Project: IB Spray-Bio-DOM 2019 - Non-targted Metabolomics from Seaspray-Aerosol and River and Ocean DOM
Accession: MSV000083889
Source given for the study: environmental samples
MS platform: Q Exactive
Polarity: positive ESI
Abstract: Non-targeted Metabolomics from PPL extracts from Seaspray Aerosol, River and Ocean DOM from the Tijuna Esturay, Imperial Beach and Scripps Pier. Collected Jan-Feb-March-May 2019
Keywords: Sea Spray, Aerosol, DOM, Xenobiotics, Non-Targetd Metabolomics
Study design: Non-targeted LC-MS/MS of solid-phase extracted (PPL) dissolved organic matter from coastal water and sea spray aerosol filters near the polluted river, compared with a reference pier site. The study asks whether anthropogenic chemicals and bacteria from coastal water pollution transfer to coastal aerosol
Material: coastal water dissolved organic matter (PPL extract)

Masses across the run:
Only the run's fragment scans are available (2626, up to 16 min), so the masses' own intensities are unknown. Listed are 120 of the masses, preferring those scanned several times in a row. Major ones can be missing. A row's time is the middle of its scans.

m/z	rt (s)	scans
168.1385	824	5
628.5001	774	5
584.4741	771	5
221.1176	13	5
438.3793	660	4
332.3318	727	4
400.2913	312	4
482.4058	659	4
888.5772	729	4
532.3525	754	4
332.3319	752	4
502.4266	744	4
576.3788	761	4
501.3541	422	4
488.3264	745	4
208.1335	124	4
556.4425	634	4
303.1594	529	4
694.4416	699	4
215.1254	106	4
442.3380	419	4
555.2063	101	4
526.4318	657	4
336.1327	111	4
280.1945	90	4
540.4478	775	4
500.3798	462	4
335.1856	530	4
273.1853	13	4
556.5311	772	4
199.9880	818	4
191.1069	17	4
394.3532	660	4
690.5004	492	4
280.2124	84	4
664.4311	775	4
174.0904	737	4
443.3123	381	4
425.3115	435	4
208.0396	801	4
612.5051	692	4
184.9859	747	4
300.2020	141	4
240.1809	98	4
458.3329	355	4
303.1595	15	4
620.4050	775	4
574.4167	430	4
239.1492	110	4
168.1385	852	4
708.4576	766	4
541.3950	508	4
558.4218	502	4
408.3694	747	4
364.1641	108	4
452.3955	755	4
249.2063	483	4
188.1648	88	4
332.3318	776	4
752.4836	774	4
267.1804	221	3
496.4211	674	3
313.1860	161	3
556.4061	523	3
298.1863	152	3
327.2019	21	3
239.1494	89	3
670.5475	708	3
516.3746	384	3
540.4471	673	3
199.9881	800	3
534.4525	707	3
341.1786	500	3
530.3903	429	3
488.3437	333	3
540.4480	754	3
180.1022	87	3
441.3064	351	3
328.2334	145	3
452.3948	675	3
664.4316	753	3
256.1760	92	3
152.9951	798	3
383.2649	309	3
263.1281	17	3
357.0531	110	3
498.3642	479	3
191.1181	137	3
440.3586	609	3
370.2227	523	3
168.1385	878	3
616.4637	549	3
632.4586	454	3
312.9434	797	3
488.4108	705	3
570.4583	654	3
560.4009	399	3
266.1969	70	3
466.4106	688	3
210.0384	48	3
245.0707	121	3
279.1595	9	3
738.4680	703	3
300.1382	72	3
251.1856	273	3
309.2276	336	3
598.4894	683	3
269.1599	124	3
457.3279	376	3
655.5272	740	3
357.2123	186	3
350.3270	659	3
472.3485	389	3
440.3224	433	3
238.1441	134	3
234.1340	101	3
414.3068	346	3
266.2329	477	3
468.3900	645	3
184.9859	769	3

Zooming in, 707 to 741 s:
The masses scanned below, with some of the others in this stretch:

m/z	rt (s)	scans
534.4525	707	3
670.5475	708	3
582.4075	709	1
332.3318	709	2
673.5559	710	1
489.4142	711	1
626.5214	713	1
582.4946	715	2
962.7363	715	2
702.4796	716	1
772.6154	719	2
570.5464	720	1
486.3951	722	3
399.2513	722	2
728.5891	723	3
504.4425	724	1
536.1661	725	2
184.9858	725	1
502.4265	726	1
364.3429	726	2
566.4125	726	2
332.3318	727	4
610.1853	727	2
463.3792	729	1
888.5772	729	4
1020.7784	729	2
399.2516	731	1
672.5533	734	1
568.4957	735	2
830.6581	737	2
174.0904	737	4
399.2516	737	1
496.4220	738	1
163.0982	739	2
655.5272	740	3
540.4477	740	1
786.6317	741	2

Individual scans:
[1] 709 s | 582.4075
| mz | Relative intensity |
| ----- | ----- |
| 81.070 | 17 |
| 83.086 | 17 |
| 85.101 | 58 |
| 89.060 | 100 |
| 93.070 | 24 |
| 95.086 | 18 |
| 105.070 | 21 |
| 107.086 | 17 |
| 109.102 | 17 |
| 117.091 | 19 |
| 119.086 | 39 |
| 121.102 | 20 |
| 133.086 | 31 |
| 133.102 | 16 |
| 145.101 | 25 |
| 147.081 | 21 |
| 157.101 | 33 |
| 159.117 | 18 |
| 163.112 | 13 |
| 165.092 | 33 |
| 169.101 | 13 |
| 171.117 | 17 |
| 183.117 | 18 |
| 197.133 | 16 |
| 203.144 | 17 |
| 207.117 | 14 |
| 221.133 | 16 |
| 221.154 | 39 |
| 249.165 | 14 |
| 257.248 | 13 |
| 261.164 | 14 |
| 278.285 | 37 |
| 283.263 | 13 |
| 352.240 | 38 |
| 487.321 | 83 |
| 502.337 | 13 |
Low-mass fragments fit 171.117 C13H15+, 169.101 C13H13+, 165.092 C10H13O2+, 163.112 C11H15O+, 159.117 C12H15+, 157.101 C12H13+, 145.101 C11H13+, 133.102 C10H13+, 133.086 C6H13O3+, 121.102 C9H13+, 119.086 C9H11+, 117.091 C6H13O2+, 109.102 C8H13+, 107.086 C8H11+, 105.070 C8H9+, 95.086 C7H11+, 93.070 C7H9+, 89.060 C4H9O2+, 85.101 C6H13+, 83.086 C6H11+, 81.070 C6H9+. No confident formula. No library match.

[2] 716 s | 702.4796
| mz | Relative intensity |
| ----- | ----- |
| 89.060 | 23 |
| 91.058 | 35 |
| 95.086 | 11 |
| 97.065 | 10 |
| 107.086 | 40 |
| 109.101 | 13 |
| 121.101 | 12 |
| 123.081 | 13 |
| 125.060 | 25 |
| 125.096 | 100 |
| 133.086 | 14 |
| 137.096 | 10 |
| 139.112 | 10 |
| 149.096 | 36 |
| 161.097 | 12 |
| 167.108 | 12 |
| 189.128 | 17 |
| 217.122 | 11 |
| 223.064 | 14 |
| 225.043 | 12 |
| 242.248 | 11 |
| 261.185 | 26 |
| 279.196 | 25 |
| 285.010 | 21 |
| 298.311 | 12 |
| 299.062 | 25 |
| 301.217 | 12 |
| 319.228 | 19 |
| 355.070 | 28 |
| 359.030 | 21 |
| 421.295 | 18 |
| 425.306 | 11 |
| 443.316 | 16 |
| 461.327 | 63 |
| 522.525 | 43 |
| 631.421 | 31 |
The ion is C37H68NO11+.
Peak assignments: 95.086 C7H11+; 97.065 C6H9O+; 107.086 C8H11+; 109.101 C8H13+; 121.101 C9H13+; 123.081 C8H11O+; 125.060 C7H9O2+; 125.096 C8H13O+; 137.096 C9H13O+; 139.112 C9H15O+; 149.096 C10H13O+; 161.097 C11H13O+; 167.108 C10H15O2+; 189.128 C13H17O+; 217.122 C14H17O2+; 223.064 C14H9NO2+•; 225.043 C13H7NO3+•; 242.248 C15H32NO+; 261.185 C17H25O2+; 279.196 C17H27O3+; 298.311 C19H40NO+; 301.217 C20H29O2+; 319.228 C20H31O3+; 421.295 C25H41O5+; 631.421 C37H59O8+

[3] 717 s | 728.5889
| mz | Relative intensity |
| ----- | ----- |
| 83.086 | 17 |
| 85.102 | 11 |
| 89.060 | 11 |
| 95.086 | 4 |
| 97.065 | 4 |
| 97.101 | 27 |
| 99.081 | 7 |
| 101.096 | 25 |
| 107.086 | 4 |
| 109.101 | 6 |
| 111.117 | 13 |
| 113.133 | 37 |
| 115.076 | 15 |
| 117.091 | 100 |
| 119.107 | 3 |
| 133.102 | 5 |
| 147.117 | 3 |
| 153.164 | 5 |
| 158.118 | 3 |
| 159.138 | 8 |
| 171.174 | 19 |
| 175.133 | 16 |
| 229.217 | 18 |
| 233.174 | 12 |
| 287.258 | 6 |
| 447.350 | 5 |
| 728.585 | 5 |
C38H82NO11+; most likely C38H78O11 as [M+NH4]+. No structure assigned.
Peak assignments: 83.086 C6H11+; 85.102 C6H13+; 95.086 C7H11+; 97.101 C7H13+; 99.081 C6H11O+; 101.096 C6H13O+; 109.101 C8H13+; 111.117 C8H15+; 113.133 C8H17+; 115.076 C6H11O2+; 117.091 C6H13O2+; 133.102 C10H13+; 153.164 C11H21+; 159.138 C9H19O2+; 171.174 C11H23O+; 175.133 C9H19O3+; 229.217 C14H29O2+; 233.174 C12H25O4+; 287.258 C17H35O3+; 728.585 C38H82NO11+ (precursor)
Chance of each structure for C38H78O11 [M+NH4]+: 0.15 CCCCCCCCOC(C)COC(C)COC(C)COC(C)COC(C)COC(C)COC(C)COC(C)COC(C)COC(C)CO; 0.12 CCCCCCCCOCC(C)OCC(C)OCC(C)OCC(C)OCC(C)OCC(C)OCC(C)OCC(C)OCC(C)OCC(C)O (in silico); 0.73 none of these

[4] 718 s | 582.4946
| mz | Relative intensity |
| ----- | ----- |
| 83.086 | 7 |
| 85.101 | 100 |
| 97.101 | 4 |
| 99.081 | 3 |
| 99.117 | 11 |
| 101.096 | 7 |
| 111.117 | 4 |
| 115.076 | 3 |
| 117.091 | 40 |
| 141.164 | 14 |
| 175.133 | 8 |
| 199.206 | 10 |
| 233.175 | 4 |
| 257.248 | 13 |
C31H68NO8+; most likely C31H64O8 as [M+NH4]+. No structure assigned. Likely class: Organooxygen compounds.
Peak assignments: 83.086 C6H11+; 85.101 C6H13+; 97.101 C7H13+; 99.117 C7H15+; 101.096 C6H13O+; 117.091 C6H13O2+; 141.164 C10H21+; 175.133 C9H19O3+; 199.206 C13H27O+; 233.175 C12H25O4+; 257.248 C16H33O2+
Chance of each structure for C31H64O8 [M+NH4]+: 0.19 CCCCCCCCCCOCC(C)OCC(C)OCC(C)OCC(C)OCC(C)OCC(C)OCC(C)O (in silico); 0.81 none of these

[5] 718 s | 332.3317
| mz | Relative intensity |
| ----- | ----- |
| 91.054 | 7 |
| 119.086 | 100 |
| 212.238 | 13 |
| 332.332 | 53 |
The ion is C23H42N+. Likely class: Benzene and substituted derivatives.
Peak assignments: 91.054 C7H7+; 119.086 C9H11+; 212.238 C14H30N+; 332.332 C23H42N+ (precursor)

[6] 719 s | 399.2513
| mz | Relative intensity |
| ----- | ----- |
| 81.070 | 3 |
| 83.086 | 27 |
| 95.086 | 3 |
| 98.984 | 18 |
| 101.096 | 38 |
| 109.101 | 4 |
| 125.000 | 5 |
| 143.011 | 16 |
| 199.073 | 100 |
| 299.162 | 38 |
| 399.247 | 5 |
Level 3: C18H39O7P | [M+H]+ | Tri(butoxyethyl)phosphate or isomer | CCCCOCCOP(=O)(OCCOCCCC)OCCOCCCC.
Peak assignments: 83.086 C6H11+; 98.984 H4O4P+; 101.096 C6H13O+; 125.000 C2H6O4P+; 143.011 C2H8O5P+; 199.073 C6H16O5P+; 299.162 C12H28O6P+; 399.247 C18H40O7P+ (precursor)

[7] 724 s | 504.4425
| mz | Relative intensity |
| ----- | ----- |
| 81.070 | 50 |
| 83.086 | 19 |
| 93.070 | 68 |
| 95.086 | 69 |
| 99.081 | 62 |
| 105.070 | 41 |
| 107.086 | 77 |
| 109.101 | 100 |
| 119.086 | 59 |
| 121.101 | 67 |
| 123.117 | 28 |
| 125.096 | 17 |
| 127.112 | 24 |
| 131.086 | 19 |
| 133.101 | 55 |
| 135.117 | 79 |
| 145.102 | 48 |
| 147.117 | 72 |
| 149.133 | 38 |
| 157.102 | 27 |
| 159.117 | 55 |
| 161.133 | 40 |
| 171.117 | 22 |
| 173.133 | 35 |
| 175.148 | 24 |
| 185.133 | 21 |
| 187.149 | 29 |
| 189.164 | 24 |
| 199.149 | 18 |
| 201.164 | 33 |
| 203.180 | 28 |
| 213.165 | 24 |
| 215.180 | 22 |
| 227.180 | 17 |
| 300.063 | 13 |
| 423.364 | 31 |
C32H58NO3+; most likely C32H54O3 as [M+NH4]+. No structure assigned.
Peak assignments: 81.070 C6H9+; 83.086 C6H11+; 93.070 C7H9+; 95.086 C7H11+; 99.081 C6H11O+; 105.070 C8H9+; 107.086 C8H11+; 109.101 C8H13+; 119.086 C9H11+; 121.101 C9H13+; 123.117 C9H15+; 125.096 C8H13O+; 127.112 C8H15O+; 131.086 C10H11+; 133.101 C10H13+; 135.117 C10H15+; 145.102 C11H13+; 147.117 C11H15+; 149.133 C11H17+; 157.102 C12H13+; 159.117 C12H15+; 161.133 C12H17+; 171.117 C13H15+; 173.133 C13H17+; 175.148 C13H19+; 185.133 C14H17+; 187.149 C14H19+; 189.164 C14H21+; 199.149 C15H19+; 201.164 C15H21+; 203.180 C15H23+; 213.165 C16H21+; 215.180 C16H23+; 227.180 C17H23+; 423.364 C30H47O+

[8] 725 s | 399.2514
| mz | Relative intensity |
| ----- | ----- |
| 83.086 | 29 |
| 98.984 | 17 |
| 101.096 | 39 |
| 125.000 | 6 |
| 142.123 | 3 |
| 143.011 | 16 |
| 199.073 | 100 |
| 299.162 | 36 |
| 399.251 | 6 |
C18H39O7P, [M+H]+: Tri(butoxyethyl)phosphate or an isomer (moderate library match). CCCCOCCOP(=O)(OCCOCCCC)OCCOCCCC.
Peak assignments: 83.086 C6H11+; 98.984 H4O4P+; 101.096 C6H13O+; 125.000 C2H6O4P+; 143.011 C2H8O5P+; 199.073 C6H16O5P+; 299.162 C12H28O6P+; 399.251 C18H40O7P+ (precursor)

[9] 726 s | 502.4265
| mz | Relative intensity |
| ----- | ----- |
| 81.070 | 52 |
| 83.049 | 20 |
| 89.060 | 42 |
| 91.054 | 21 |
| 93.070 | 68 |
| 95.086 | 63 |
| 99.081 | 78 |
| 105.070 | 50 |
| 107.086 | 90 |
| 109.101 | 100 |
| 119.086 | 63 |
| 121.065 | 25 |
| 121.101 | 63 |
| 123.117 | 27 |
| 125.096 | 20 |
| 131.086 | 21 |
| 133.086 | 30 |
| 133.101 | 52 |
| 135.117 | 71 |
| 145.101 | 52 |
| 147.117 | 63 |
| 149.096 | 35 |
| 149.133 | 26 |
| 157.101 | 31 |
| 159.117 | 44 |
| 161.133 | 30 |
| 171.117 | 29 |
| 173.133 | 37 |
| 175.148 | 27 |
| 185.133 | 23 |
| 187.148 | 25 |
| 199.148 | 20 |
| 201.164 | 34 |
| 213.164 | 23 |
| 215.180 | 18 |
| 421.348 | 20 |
C32H56NO3+; most likely C32H52O3 as [M+NH4]+. No structure assigned.
Peak assignments: 81.070 C6H9+; 83.049 C5H7O+; 91.054 C7H7+; 93.070 C7H9+; 95.086 C7H11+; 99.081 C6H11O+; 105.070 C8H9+; 107.086 C8H11+; 109.101 C8H13+; 119.086 C9H11+; 121.065 C8H9O+; 121.101 C9H13+; 123.117 C9H15+; 125.096 C8H13O+; 131.086 C10H11+; 133.101 C10H13+; 135.117 C10H15+; 145.101 C11H13+; 147.117 C11H15+; 149.096 C10H13O+; 149.133 C11H17+; 157.101 C12H13+; 159.117 C12H15+; 161.133 C12H17+; 171.117 C13H15+; 173.133 C13H17+; 175.148 C13H19+; 185.133 C14H17+; 187.148 C14H19+; 199.148 C15H19+; 201.164 C15H21+; 213.164 C16H21+; 215.180 C16H23+; 421.348 C30H45O+

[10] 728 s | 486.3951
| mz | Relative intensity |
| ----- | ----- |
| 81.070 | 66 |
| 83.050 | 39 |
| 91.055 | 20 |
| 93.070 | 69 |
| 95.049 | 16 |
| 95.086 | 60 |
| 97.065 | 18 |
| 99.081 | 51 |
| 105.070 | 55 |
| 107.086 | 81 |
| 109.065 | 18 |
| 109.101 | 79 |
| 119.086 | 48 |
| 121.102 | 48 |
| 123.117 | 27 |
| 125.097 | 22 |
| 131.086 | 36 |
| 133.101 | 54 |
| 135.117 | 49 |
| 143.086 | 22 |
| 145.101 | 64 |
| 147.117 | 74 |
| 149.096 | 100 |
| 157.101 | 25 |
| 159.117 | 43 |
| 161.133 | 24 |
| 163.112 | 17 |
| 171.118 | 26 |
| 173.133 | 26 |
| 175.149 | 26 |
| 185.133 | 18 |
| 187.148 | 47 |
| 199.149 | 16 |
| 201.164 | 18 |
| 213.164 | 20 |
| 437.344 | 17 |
The ion is C31H52NO3+. Likely class: Prenol lipids.
Peak assignments: 81.070 C6H9+; 83.050 C5H7O+; 91.055 C7H7+; 93.070 C7H9+; 95.049 C6H7O+; 95.086 C7H11+; 97.065 C6H9O+; 99.081 C6H11O+; 105.070 C8H9+; 107.086 C8H11+; 109.065 C7H9O+; 109.101 C8H13+; 119.086 C9H11+; 121.102 C9H13+; 123.117 C9H15+; 125.097 C8H13O+; 131.086 C10H11+; 133.101 C10H13+; 135.117 C10H15+; 143.086 C11H11+; 145.101 C11H13+; 147.117 C11H15+; 149.096 C10H13O+; 157.101 C12H13+; 159.117 C12H15+; 161.133 C12H17+; 163.112 C11H15O+; 171.118 C13H15+; 173.133 C13H17+; 175.149 C13H19+; 185.133 C14H17+; 187.148 C14H19+; 199.149 C15H19+; 201.164 C15H21+; 213.164 C16H21+

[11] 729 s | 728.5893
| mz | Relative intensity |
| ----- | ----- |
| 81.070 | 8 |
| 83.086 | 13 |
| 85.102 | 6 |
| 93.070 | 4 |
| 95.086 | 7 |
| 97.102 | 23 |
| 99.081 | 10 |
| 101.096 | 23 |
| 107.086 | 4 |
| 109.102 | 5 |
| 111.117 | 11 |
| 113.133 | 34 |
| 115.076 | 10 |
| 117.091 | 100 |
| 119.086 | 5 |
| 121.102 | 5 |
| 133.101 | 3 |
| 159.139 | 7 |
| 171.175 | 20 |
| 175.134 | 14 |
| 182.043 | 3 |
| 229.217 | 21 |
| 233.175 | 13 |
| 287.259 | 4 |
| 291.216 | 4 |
C38H82NO11+; most likely C38H78O11 as [M+NH4]+. No structure assigned. Likely class: Organooxygen compounds.
Peak assignments: 81.070 C6H9+; 83.086 C6H11+; 85.102 C6H13+; 93.070 C7H9+; 95.086 C7H11+; 97.102 C7H13+; 99.081 C6H11O+; 101.096 C6H13O+; 107.086 C8H11+; 109.102 C8H13+; 111.117 C8H15+; 113.133 C8H17+; 115.076 C6H11O2+; 117.091 C6H13O2+; 119.086 C9H11+; 121.102 C9H13+; 159.139 C9H19O2+; 171.175 C11H23O+; 175.134 C9H19O3+; 229.217 C14H29O2+; 233.175 C12H25O4+; 287.259 C17H35O3+
Chance of each structure for C38H78O11 [M+NH4]+: 0.15 CCCCCCCCOC(C)COC(C)COC(C)COC(C)COC(C)COC(C)COC(C)COC(C)COC(C)COC(C)CO; 0.12 CCCCCCCCOCC(C)OCC(C)OCC(C)OCC(C)OCC(C)OCC(C)OCC(C)OCC(C)OCC(C)OCC(C)O (in silico); 0.73 none of these

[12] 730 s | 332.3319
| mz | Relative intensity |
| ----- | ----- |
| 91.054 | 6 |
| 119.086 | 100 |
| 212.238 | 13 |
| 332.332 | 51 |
The ion is C23H42N+. Likely class: Benzene and substituted derivatives.
Peak assignments: 91.054 C7H7+; 119.086 C9H11+; 212.238 C14H30N+; 332.332 C23H42N+ (precursor)

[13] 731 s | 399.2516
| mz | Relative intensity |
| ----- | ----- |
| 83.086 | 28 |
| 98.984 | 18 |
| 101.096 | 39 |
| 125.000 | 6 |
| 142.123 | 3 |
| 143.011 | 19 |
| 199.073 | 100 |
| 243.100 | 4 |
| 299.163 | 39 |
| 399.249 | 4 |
Neutral formula C18H39O7P ([M+H]+); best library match Tri(butoxyethyl)phosphate, SMILES CCCCOCCOP(=O)(OCCOCCCC)OCCOCCCC. (Organic phosphoric acids and derivatives).
Peak assignments: 83.086 C6H11+; 98.984 H4O4P+; 101.096 C6H13O+ from *CCOCCCC; 125.000 C2H6O4P+; 143.011 C2H8O5P+; 199.073 C6H16O5P+; 243.100 C8H20O6P+; 299.163 C12H28O6P+ from *OP(=O)(OCCOCCCC)OCCOCCCC; 399.249 C18H40O7P+ (precursor)

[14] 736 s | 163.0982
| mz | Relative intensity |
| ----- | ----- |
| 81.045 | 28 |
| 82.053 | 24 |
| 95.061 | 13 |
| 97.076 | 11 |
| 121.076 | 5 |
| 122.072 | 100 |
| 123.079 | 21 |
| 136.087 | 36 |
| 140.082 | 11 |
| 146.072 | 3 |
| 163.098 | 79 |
The ion is C8H11N4+.
Peak assignments: 81.045 C4H5N2+ (loss of C4H6N2); 95.061 C5H7N2+ (loss of C3H4N2); 97.076 C5H9N2+ (loss of C3H2N2); 121.076 C7H9N2+ (loss of CH2N2); 122.072 C6H8N3+ (loss of C2H3N); 123.079 C6H9N3+•; 136.087 C7H10N3+ (loss of HCN); 163.098 C8H11N4+ (precursor)

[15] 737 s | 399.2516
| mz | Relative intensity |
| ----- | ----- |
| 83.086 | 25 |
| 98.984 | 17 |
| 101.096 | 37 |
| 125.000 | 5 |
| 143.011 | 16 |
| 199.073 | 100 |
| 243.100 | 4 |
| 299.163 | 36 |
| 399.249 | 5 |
[M+H]+ of Tri(butoxyethyl)phosphate (C18H39O7P); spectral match. CCCCOCCOP(=O)(OCCOCCCC)OCCOCCCC. Class: Organic acids and derivatives > Organic phosphoric acids and derivatives.
Peak assignments: 83.086 C6H11+; 98.984 H4O4P+; 101.096 C6H13O+ from *CCOCCCC; 125.000 C2H6O4P+; 143.011 C2H8O5P+; 199.073 C6H16O5P+; 243.100 C8H20O6P+; 299.163 C12H28O6P+ from *OP(=O)(OCCOCCCC)OCCOCCCC; 399.249 C18H40O7P+ (precursor)

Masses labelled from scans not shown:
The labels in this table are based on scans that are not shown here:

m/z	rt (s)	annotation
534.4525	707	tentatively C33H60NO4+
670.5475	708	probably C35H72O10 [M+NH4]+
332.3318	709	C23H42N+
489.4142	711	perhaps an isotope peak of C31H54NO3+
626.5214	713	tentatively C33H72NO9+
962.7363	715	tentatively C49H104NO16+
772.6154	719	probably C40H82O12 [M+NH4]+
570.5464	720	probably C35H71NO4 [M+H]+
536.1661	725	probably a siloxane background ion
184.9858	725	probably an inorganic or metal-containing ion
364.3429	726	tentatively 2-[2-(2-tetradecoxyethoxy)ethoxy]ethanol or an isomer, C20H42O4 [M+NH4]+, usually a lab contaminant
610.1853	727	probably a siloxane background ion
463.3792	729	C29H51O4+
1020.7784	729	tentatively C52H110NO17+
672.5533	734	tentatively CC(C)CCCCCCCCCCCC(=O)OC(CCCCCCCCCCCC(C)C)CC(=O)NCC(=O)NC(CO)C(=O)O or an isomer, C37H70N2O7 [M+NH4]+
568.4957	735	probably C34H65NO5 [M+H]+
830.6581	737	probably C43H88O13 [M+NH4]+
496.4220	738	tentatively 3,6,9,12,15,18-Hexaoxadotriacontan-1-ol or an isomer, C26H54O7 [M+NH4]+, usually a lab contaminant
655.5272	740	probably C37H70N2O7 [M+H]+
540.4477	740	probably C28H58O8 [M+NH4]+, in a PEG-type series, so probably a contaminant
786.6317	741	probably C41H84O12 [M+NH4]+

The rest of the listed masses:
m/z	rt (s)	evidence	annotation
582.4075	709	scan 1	not assigned
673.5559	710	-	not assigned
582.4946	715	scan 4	probably C31H64O8 [M+NH4]+
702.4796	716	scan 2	C37H68NO11+
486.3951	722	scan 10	C31H52NO3+
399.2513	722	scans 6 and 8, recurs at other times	tentatively Tri(butoxyethyl)phosphate or an isomer, C18H39O7P [M+H]+, usually a lab contaminant (perhaps background, or a peak's tail)
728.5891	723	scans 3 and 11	probably C38H78O11 [M+NH4]+
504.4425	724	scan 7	probably C32H54O3 [M+NH4]+
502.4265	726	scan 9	probably C32H52O3 [M+NH4]+
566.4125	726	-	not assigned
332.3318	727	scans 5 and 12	C23H42N+
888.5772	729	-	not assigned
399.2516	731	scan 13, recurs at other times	putatively Tri(butoxyethyl)phosphate, C18H39O7P [M+H]+, usually a lab contaminant (perhaps background, or a peak's tail)
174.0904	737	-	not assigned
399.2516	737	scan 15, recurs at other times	putatively Tri(butoxyethyl)phosphate, C18H39O7P [M+H]+, usually a lab contaminant (perhaps background, or a peak's tail)
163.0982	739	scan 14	C8H11N4+